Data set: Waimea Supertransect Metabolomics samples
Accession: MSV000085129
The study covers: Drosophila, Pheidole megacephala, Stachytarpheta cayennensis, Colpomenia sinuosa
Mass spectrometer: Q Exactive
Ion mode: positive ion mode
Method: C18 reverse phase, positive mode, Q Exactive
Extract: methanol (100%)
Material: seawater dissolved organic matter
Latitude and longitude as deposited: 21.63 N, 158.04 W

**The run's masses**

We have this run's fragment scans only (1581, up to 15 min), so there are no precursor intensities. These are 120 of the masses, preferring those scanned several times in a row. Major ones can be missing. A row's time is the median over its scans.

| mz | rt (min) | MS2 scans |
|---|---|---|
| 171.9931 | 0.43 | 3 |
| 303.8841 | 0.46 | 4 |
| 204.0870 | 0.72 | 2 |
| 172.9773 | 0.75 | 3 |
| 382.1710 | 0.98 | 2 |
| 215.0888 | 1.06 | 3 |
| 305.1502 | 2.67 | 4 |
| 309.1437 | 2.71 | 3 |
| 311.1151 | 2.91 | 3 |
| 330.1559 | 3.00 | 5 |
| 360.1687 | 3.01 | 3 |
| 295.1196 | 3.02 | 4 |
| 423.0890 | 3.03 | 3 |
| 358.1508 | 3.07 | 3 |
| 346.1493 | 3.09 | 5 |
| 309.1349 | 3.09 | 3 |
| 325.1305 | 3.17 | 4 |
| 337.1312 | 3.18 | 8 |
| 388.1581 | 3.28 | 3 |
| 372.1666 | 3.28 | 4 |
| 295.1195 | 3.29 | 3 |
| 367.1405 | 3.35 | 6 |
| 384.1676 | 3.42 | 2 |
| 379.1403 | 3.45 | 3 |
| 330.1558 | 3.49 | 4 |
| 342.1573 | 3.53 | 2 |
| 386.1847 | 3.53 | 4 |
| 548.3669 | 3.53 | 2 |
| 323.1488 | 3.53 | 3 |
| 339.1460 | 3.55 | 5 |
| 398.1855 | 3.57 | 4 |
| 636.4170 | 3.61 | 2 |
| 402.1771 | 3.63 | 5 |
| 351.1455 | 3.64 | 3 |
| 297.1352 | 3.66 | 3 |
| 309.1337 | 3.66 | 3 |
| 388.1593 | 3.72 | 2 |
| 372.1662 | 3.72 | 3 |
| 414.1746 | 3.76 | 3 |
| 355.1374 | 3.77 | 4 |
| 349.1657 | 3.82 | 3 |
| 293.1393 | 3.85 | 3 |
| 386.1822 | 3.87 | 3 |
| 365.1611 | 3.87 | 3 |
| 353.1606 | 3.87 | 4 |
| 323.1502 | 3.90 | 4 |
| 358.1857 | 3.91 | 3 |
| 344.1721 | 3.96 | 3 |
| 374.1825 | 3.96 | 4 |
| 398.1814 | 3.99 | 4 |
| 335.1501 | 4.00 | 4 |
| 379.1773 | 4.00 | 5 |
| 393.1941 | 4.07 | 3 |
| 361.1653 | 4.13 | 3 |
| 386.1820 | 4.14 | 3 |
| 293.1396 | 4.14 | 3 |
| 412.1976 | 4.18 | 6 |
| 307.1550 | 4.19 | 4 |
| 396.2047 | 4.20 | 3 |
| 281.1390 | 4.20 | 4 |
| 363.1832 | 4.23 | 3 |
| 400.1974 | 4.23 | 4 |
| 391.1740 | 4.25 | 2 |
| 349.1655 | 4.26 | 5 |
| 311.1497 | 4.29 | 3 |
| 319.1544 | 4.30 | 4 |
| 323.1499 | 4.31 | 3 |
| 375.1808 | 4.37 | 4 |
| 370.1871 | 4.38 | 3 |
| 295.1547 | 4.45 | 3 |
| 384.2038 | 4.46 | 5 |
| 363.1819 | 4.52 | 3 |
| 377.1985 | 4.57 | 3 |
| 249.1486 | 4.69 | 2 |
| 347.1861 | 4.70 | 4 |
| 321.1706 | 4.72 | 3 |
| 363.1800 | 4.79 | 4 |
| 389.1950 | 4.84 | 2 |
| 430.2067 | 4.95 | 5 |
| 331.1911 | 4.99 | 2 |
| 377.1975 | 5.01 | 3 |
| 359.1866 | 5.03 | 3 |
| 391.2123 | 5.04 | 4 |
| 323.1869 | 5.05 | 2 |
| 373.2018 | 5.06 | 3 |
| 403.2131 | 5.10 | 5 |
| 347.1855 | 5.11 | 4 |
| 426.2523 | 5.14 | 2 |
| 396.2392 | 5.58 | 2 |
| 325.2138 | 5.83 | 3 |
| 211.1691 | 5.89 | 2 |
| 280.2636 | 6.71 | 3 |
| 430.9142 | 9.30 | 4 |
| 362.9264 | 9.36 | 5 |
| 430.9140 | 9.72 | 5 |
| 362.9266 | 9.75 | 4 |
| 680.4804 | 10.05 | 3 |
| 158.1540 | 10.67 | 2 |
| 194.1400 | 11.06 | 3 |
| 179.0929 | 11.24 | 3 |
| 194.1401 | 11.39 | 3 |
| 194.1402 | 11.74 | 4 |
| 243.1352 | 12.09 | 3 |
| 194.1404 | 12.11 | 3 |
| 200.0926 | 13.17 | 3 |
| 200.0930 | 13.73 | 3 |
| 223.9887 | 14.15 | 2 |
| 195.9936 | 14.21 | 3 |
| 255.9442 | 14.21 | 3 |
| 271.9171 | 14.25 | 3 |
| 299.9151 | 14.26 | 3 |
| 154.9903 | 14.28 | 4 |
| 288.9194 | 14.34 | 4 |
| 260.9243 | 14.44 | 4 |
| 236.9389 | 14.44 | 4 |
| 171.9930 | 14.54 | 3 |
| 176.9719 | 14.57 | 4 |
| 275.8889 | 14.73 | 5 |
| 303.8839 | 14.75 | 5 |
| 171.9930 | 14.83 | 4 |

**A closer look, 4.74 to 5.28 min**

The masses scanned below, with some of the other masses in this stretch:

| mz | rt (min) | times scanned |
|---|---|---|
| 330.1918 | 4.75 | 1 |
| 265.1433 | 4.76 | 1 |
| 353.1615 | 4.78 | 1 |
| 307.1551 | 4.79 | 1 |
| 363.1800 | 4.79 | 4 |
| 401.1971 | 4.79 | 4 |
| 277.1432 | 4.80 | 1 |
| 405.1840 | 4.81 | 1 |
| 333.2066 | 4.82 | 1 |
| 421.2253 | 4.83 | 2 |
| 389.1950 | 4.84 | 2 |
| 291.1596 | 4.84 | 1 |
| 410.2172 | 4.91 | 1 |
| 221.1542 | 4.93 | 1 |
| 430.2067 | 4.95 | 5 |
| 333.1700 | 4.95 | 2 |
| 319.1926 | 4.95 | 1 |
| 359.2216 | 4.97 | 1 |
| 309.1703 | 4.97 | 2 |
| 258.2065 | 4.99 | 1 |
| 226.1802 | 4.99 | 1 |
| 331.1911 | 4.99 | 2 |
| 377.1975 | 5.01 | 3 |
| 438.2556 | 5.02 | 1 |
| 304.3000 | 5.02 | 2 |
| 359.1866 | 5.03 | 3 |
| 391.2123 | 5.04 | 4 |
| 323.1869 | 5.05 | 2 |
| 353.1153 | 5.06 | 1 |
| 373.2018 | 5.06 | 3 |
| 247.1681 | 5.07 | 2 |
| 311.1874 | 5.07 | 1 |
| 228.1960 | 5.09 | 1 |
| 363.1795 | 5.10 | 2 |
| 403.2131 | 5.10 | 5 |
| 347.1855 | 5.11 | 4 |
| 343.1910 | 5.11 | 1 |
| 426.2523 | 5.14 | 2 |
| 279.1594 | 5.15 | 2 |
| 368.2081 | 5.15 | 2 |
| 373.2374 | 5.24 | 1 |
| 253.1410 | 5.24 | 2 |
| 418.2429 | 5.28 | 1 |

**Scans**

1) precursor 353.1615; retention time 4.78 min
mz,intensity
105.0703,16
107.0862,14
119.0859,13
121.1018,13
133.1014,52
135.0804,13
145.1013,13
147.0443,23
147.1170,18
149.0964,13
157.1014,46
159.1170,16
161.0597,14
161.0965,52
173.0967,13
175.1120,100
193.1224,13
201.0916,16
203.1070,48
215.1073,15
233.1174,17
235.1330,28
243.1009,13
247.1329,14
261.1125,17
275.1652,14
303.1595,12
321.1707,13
C18H25O7+; most likely C18H24O7 as [M+H]+. No structure assigned. Confidence 0.87.
Annotated peaks:
275.1652 C17H23O3+
261.1125 C15H17O4+
247.1329 C15H19O3+
235.1330 C14H19O3+
233.1174 C14H17O3+
215.1073 C14H15O2+
203.1070 C13H15O2+
201.0916 C13H13O2+
193.1224 C12H17O2+
175.1120 C12H15O+
173.0967 C12H13O+
161.0965 C11H13O+
161.0597 C10H9O2+
159.1170 C12H15+
157.1014 C12H13+
149.0964 C10H13O+
147.1170 C11H15+
147.0443 C9H7O2+
145.1013 C11H13+
135.0804 C9H11O+
133.1014 C10H13+
121.1018 C9H13+
119.0859 C9H11+
107.0862 C8H11+
105.0703 C8H9+

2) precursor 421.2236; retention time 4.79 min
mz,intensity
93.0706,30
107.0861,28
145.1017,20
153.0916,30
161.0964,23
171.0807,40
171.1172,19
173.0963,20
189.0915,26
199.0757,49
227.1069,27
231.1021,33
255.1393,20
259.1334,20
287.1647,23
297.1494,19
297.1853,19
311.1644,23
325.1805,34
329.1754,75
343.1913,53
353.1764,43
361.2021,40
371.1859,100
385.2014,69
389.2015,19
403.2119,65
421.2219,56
Best ion formula, uncertain: C23H33O7+. Confidence 0.57.
Annotated peaks:
421.2219 C23H33O7+ precursor
403.2119 C23H31O6+
385.2014 C23H29O5+
371.1859 C22H27O5+
361.2021 C21H29O5+
353.1764 C22H25O4+
343.1913 C21H27O4+
329.1754 C20H25O4+
325.1805 C21H25O3+
311.1644 C20H23O3+
297.1853 C20H25O2+
287.1647 C18H23O3+
259.1334 C16H19O3+
255.1393 C17H19O2+
231.1021 C14H15O3+
227.1069 C15H15O2+
199.0757 C13H11O2+
189.0915 C12H13O2+
173.0963 C12H13O+
171.1172 C13H15+
171.0807 C12H11O+
161.0964 C11H13O+
153.0916 C9H13O2+
145.1017 C11H13+
107.0861 C8H11+
93.0706 C7H9+

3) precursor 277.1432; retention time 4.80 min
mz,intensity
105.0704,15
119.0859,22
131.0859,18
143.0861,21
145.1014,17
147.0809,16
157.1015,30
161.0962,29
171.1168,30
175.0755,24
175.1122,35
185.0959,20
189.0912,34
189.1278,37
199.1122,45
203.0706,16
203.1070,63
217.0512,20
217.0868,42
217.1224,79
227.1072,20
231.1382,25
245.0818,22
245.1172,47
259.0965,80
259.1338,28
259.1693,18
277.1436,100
Composition C16H21O4+; not identified further. Confidence 1.00.
Annotated peaks:
277.1436 C16H21O4+ precursor
259.1338 C16H19O3+
245.1172 C15H17O3+
231.1382 C15H19O2+
227.1072 C15H15O2+
217.1224 C14H17O2+
217.0868 C13H13O3+
203.1070 C13H15O2+
203.0706 C12H11O3+
199.1122 C14H15O+
189.1278 C13H17O+
189.0912 C12H13O2+
175.1122 C12H15O+
175.0755 C11H11O2+
171.1168 C13H15+
161.0962 C11H13O+
157.1015 C12H13+
147.0809 C10H11O+
145.1014 C11H13+
143.0861 C11H11+
131.0859 C10H11+
119.0859 C9H11+
105.0704 C8H9+

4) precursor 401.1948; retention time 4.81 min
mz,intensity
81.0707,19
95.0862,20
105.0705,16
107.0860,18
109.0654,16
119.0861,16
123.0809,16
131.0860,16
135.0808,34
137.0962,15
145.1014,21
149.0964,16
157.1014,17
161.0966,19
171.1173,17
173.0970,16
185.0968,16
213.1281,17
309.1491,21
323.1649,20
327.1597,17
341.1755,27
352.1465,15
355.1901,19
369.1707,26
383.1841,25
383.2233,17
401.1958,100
Best ion formula, uncertain: C23H29O6+. A better scan would help confirm this. Confidence 0.88.
Annotated peaks:
401.1958 C23H29O6+ precursor
369.1707 C22H25O5+
341.1755 C21H25O4+
327.1597 C20H23O4+
323.1649 C21H23O3+
309.1491 C20H21O3+
213.1281 C15H17O+
185.0968 C13H13O+
173.0970 C12H13O+
171.1173 C13H15+
161.0966 C11H13O+
157.1014 C12H13+
149.0964 C10H13O+
145.1014 C11H13+
137.0962 C9H13O+
135.0808 C9H11O+
131.0860 C10H11+
123.0809 C8H11O+
119.0861 C9H11+
109.0654 C7H9O+
107.0860 C8H11+
105.0705 C8H9+
95.0862 C7H11+
81.0707 C6H9+

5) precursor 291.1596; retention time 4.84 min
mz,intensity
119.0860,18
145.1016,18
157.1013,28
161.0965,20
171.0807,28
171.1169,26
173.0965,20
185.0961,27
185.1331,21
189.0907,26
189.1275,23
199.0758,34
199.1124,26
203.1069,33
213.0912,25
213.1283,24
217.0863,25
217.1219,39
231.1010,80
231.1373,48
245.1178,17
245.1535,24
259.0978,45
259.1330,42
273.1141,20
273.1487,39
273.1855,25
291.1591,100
Composition C17H23O4+; not identified further. Confidence 1.00.
Annotated peaks:
291.1591 C17H23O4+ precursor
273.1487 C17H21O3+
259.1330 C16H19O3+
245.1178 C15H17O3+
217.0863 C13H13O3+
213.1283 C15H17O+
213.0912 C14H13O2+
203.1069 C13H15O2+
199.1124 C14H15O+
189.1275 C13H17O+
185.1331 C14H17+
185.0961 C13H13O+
173.0965 C12H13O+
171.1169 C13H15+
171.0807 C12H11O+
161.0965 C11H13O+
157.1013 C12H13+
145.1016 C11H13+
119.0860 C9H11+

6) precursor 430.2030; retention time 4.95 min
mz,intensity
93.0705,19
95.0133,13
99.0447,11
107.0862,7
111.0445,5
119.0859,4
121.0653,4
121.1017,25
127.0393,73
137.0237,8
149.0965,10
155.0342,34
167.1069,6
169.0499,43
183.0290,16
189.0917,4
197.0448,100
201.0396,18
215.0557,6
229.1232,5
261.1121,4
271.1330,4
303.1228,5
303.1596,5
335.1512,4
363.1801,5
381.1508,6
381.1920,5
By mass alone: 121.1017 C9H13+, 111.0445 C6H7O2+, 107.0862 C8H11+, 99.0447 C5H7O2+, 95.0133 C5H3O2+, 93.0705 C7H9+. No confident formula. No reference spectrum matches.

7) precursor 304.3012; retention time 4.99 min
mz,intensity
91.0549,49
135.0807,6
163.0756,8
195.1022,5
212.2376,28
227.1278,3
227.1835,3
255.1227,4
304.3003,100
Composition C21H38N+; not identified further. Confidence 0.98. Class: Benzene and substituted derivatives. A better scan would help confirm this.
Annotated peaks:
304.3003 C21H38N+ precursor
212.2376 C14H30N+
91.0549 C7H7+

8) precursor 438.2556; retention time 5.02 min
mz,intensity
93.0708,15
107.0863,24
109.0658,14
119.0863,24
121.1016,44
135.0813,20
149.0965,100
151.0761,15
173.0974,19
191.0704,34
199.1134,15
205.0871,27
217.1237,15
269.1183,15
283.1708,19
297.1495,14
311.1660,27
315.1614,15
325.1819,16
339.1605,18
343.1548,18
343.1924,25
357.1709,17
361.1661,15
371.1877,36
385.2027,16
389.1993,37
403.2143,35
By mass alone: 135.0813 C9H11O+, 121.1016 C9H13+, 119.0863 C9H11+, 109.0658 C7H9O+, 107.0863 C8H11+, 93.0708 C7H9+. No confident formula. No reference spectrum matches.

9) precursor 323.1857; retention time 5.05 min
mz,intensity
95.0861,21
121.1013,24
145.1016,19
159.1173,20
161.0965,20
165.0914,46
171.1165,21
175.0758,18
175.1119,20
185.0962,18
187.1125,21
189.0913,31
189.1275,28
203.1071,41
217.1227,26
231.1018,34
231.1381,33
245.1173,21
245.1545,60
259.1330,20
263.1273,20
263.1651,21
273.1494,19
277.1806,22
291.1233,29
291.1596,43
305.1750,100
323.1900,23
Composition C18H27O5+; not identified further. Confidence 0.99.
Annotated peaks:
323.1900 C18H27O5+ precursor
305.1750 C18H25O4+
291.1596 C17H23O4+
277.1806 C17H25O3+
273.1494 C17H21O3+
263.1651 C16H23O3+
259.1330 C16H19O3+
245.1545 C16H21O2+
245.1173 C15H17O3+
231.1381 C15H19O2+
217.1227 C14H17O2+
203.1071 C13H15O2+
189.1275 C13H17O+
189.0913 C12H13O2+
187.1125 C13H15O+
175.1119 C12H15O+
175.0758 C11H11O2+
165.0914 C10H13O2+
161.0965 C11H13O+
159.1173 C12H15+
145.1016 C11H13+
121.1013 C9H13+
95.0861 C7H11+

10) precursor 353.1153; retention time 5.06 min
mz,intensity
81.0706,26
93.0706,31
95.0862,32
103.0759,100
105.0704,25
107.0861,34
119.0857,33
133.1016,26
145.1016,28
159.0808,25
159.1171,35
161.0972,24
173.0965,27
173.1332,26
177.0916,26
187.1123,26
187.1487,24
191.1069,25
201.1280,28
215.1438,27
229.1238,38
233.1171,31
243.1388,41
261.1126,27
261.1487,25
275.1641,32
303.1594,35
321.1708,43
Best ion formula, uncertain: C17H22O6P+. Confidence 0.72. Class: Organic phosphoric acids and derivatives. A better scan would help confirm this.
Annotated peaks:
261.1487 C16H21O3+
243.1388 C16H19O2+
229.1238 C15H17O2+
215.1438 C15H19O+
201.1280 C14H17O+
191.1069 C12H15O2+
187.1487 C14H19+
187.1123 C13H15O+
177.0916 C11H13O2+
173.1332 C13H17+
173.0965 C12H13O+
161.0972 C11H13O+
159.1171 C12H15+
159.0808 C11H11O+
145.1016 C11H13+
133.1016 C10H13+
119.0857 C9H11+
107.0861 C8H11+
105.0704 C8H9+
103.0759 C5H11O2+
95.0862 C7H11+
93.0706 C7H9+
81.0706 C6H9+
Structure candidates for C17H21O6P [M+H]+, most likely first:
COCCOCCOP(=O)(Oc1ccccc1)Oc1ccccc1 (in silico): 0.12
none of these: 0.88

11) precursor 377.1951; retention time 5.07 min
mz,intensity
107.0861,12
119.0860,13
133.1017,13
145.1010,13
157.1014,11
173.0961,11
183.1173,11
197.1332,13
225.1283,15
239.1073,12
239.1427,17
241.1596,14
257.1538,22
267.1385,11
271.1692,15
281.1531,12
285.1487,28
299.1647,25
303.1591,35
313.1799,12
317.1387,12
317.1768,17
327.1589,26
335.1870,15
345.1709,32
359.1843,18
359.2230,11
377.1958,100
Composition C21H29O6+; not identified further. Confidence 1.00.
Annotated peaks:
377.1958 C21H29O6+ precursor
345.1709 C20H25O5+
335.1870 C19H27O5+
317.1768 C19H25O4+
317.1387 C18H21O5+
313.1799 C20H25O3+
303.1591 C18H23O4+
299.1647 C19H23O3+
285.1487 C18H21O3+
271.1692 C18H23O2+
267.1385 C18H19O2+
257.1538 C17H21O2+
241.1596 C17H21O+
225.1283 C16H17O+
197.1332 C15H17+
183.1173 C14H15+
173.0961 C12H13O+
157.1014 C12H13+
145.1010 C11H13+
133.1017 C10H13+
119.0860 C9H11+
107.0861 C8H11+

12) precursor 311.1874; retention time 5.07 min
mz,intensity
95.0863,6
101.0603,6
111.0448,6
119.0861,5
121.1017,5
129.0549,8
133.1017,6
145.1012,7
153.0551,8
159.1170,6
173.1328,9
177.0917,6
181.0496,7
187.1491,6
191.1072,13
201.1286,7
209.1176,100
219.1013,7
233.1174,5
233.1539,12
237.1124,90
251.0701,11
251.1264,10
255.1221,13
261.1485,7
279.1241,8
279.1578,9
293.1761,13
Best ion formula, uncertain: C17H27O5+. Confidence 0.65.
Annotated peaks:
293.1761 C17H25O4+
261.1485 C16H21O3+
237.1124 C13H17O4+
233.1539 C15H21O2+
233.1174 C14H17O3+
209.1176 C12H17O3+
201.1286 C14H17O+
191.1072 C12H15O2+
187.1491 C14H19+
181.0496 C9H9O4+
177.0917 C11H13O2+
173.1328 C13H17+
159.1170 C12H15+
153.0551 C8H9O3+
145.1012 C11H13+
133.1017 C10H13+
129.0549 C6H9O3+
121.1017 C9H13+
119.0861 C9H11+
111.0448 C6H7O2+
101.0603 C5H9O2+
95.0863 C7H11+

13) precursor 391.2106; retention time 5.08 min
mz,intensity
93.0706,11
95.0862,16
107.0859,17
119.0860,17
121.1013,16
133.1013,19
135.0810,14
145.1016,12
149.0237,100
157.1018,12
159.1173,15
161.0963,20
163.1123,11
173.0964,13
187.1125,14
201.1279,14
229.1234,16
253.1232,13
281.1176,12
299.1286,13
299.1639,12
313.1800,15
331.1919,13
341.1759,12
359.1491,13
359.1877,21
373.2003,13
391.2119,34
C22H31O6+; most likely C22H30O6 as [M+H]+. No structure assigned. A better scan would help confirm this. Confidence 0.84.
Annotated peaks:
391.2119 C22H31O6+ precursor
359.1877 C21H27O5+
341.1759 C21H25O4+
331.1919 C20H27O4+
313.1800 C20H25O3+
229.1234 C15H17O2+
201.1279 C14H17O+
187.1125 C13H15O+
173.0964 C12H13O+
163.1123 C11H15O+
161.0963 C11H13O+
159.1173 C12H15+
157.1018 C12H13+
149.0237 C8H5O3+
145.1016 C11H13+
135.0810 C9H11O+
133.1013 C10H13+
121.1013 C9H13+
119.0860 C9H11+
107.0859 C8H11+
95.0862 C7H11+
93.0706 C7H9+

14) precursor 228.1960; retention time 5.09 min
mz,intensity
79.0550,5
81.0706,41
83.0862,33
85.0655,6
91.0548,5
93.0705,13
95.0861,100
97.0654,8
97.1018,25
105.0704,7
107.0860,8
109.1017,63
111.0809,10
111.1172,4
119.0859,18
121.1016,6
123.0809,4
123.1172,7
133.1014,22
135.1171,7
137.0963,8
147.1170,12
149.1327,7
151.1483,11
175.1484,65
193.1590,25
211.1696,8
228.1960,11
Composition C13H26NO2+; not identified further. Confidence 1.00. Class: Fatty Acyls.
Annotated peaks:
228.1960 C13H26NO2+ precursor
211.1696 C13H23O2+
193.1590 C13H21O+
175.1484 C13H19+
151.1483 C11H19+
149.1327 C11H17+
147.1170 C11H15+
135.1171 C10H15+
133.1014 C10H13+
123.1172 C9H15+
123.0809 C8H11O+
121.1016 C9H13+
119.0859 C9H11+
111.1172 C8H15+
111.0809 C7H11O+
109.1017 C8H13+
107.0860 C8H11+
105.0704 C8H9+
97.1018 C7H13+
97.0654 C6H9O+
95.0861 C7H11+
93.0705 C7H9+
91.0548 C7H7+
85.0655 C5H9O+
83.0862 C6H11+
81.0706 C6H9+
79.0550 C6H7+

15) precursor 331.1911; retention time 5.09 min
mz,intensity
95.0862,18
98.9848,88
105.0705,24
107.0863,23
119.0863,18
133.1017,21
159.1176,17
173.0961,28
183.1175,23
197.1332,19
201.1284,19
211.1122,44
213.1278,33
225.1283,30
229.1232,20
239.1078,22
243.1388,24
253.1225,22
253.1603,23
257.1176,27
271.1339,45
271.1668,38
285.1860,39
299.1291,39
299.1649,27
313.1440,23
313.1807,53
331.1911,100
Composition C20H27O4+; not identified further. Confidence 1.00.
Annotated peaks:
331.1911 C20H27O4+ precursor
313.1807 C20H25O3+
299.1649 C19H23O3+
285.1860 C19H25O2+
271.1339 C17H19O3+
257.1176 C16H17O3+
253.1603 C18H21O+
253.1225 C17H17O2+
243.1388 C16H19O2+
229.1232 C15H17O2+
225.1283 C16H17O+
213.1278 C15H17O+
211.1122 C15H15O+
201.1284 C14H17O+
197.1332 C15H17+
183.1175 C14H15+
173.0961 C12H13O+
159.1176 C12H15+
133.1017 C10H13+
119.0863 C9H11+
107.0863 C8H11+
105.0705 C8H9+
95.0862 C7H11+

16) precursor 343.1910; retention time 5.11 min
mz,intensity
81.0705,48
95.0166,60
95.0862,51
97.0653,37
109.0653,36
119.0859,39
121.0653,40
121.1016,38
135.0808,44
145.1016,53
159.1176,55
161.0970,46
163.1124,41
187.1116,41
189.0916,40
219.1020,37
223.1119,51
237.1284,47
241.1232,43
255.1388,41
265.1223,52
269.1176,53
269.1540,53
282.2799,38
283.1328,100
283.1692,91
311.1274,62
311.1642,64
Composition C21H27O4+; not identified further. Confidence 0.98.
Annotated peaks:
311.1642 C20H23O3+
283.1692 C19H23O2+
283.1328 C18H19O3+
269.1540 C18H21O2+
269.1176 C17H17O3+
265.1223 C18H17O2+
255.1388 C17H19O2+
241.1232 C16H17O2+
237.1284 C17H17O+
223.1119 C16H15O+
219.1020 C13H15O3+
189.0916 C12H13O2+
163.1124 C11H15O+
161.0970 C11H13O+
159.1176 C12H15+
145.1016 C11H13+
135.0808 C9H11O+
121.1016 C9H13+
121.0653 C8H9O+
119.0859 C9H11+
109.0653 C7H9O+
97.0653 C6H9O+
95.0862 C7H11+
81.0705 C6H9+

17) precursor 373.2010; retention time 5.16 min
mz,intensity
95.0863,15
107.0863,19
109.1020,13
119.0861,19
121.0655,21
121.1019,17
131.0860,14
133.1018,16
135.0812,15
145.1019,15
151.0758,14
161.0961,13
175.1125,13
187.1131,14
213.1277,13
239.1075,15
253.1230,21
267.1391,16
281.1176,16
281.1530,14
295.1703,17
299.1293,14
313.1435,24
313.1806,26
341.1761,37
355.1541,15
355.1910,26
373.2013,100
Comes out with scan 13, and the two masses fit one molecule, C22H30O6, as [M+H]+ there and [M+H-H2O]+ here. That would make the ion C22H29O5+.
Annotated peaks:
373.2013 C22H29O5+ precursor
355.1910 C22H27O4+
341.1761 C21H25O4+
313.1806 C20H25O3+
313.1435 C19H21O4+
299.1293 C18H19O4+
295.1703 C20H23O2+
267.1391 C18H19O2+
253.1230 C17H17O2+
239.1075 C16H15O2+
213.1277 C15H17O+
187.1131 C13H15O+
175.1125 C12H15O+
161.0961 C11H13O+
151.0758 C9H11O2+
145.1019 C11H13+
135.0812 C9H11O+
133.1018 C10H13+
131.0860 C10H11+
121.1019 C9H13+
121.0655 C8H9O+
119.0861 C9H11+
109.1020 C8H13+
107.0863 C8H11+
95.0863 C7H11+

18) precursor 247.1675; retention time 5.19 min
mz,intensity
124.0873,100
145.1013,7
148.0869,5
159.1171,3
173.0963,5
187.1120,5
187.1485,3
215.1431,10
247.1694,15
The ion at 124.0873 would be the monomer if this is a proton-bound dimer. Mass differences fit CH4O to 215.1431. By mass alone: 145.1013 C11H13+, 124.0873 C6H10N3+. No confident formula. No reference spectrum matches.

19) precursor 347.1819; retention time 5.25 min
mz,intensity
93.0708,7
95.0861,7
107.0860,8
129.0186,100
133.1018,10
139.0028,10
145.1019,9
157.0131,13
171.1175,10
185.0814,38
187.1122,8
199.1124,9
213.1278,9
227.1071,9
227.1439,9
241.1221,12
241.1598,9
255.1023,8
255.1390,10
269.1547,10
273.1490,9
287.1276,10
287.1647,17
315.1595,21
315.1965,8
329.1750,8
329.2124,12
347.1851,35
By mass alone: 171.1175 C13H15+, 145.1019 C11H13+, 133.1018 C10H13+, 107.0860 C8H11+, 95.0861 C7H11+, 93.0708 C7H9+. Tentative formulas, best first: C18H28NaO5+ 0.12. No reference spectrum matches.

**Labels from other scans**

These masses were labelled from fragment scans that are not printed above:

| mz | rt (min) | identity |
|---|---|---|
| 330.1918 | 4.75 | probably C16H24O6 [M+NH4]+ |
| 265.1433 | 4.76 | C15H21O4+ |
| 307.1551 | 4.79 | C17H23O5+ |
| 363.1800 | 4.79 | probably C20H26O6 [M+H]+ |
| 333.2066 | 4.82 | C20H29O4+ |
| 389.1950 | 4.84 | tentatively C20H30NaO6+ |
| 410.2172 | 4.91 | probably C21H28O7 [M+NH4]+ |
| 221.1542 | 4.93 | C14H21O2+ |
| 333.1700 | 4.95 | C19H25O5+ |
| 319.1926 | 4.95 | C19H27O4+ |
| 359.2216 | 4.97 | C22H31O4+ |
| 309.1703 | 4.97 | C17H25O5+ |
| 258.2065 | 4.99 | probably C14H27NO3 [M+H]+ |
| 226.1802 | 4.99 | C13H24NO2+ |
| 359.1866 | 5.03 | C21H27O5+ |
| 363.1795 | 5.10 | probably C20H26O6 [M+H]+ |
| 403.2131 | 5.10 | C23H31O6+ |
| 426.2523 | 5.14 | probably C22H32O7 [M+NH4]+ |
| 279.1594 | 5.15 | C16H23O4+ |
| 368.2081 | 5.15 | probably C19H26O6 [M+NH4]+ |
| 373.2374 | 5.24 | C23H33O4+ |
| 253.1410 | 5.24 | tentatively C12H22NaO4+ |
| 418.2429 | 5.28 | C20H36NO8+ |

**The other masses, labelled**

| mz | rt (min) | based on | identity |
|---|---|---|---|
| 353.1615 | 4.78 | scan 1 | probably C18H24O7 [M+H]+ |
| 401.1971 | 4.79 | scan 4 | tentatively C23H29O6+ |
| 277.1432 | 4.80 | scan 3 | C16H21O4+ |
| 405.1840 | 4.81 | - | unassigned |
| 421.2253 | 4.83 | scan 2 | tentatively C23H33O7+ |
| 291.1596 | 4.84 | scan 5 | C17H23O4+ |
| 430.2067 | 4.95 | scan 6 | unassigned |
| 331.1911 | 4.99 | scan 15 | C20H27O4+ |
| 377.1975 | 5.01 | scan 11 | C21H29O6+ |
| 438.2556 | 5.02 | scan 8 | unassigned |
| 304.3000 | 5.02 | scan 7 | probably C21H38N+ |
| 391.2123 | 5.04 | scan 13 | probably C22H30O6 [M+H]+ |
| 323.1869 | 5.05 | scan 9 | C18H27O5+ |
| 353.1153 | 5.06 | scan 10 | tentatively C17H22O6P+ |
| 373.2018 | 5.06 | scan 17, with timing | probably [M+H-H2O]+ of the molecule that gives 391.2123 (C22H30O6) |
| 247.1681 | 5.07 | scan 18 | unassigned |
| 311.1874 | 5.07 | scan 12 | tentatively C17H27O5+ |
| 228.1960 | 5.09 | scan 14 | C13H26NO2+ |
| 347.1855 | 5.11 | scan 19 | unassigned |
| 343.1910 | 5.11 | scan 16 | C21H27O4+ |

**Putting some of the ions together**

- At 5.04 min, 2 masses probably come from one molecule, C22H30O6: 391.2123 [M+H]+ and 373.2018 [M+H-H2O]+.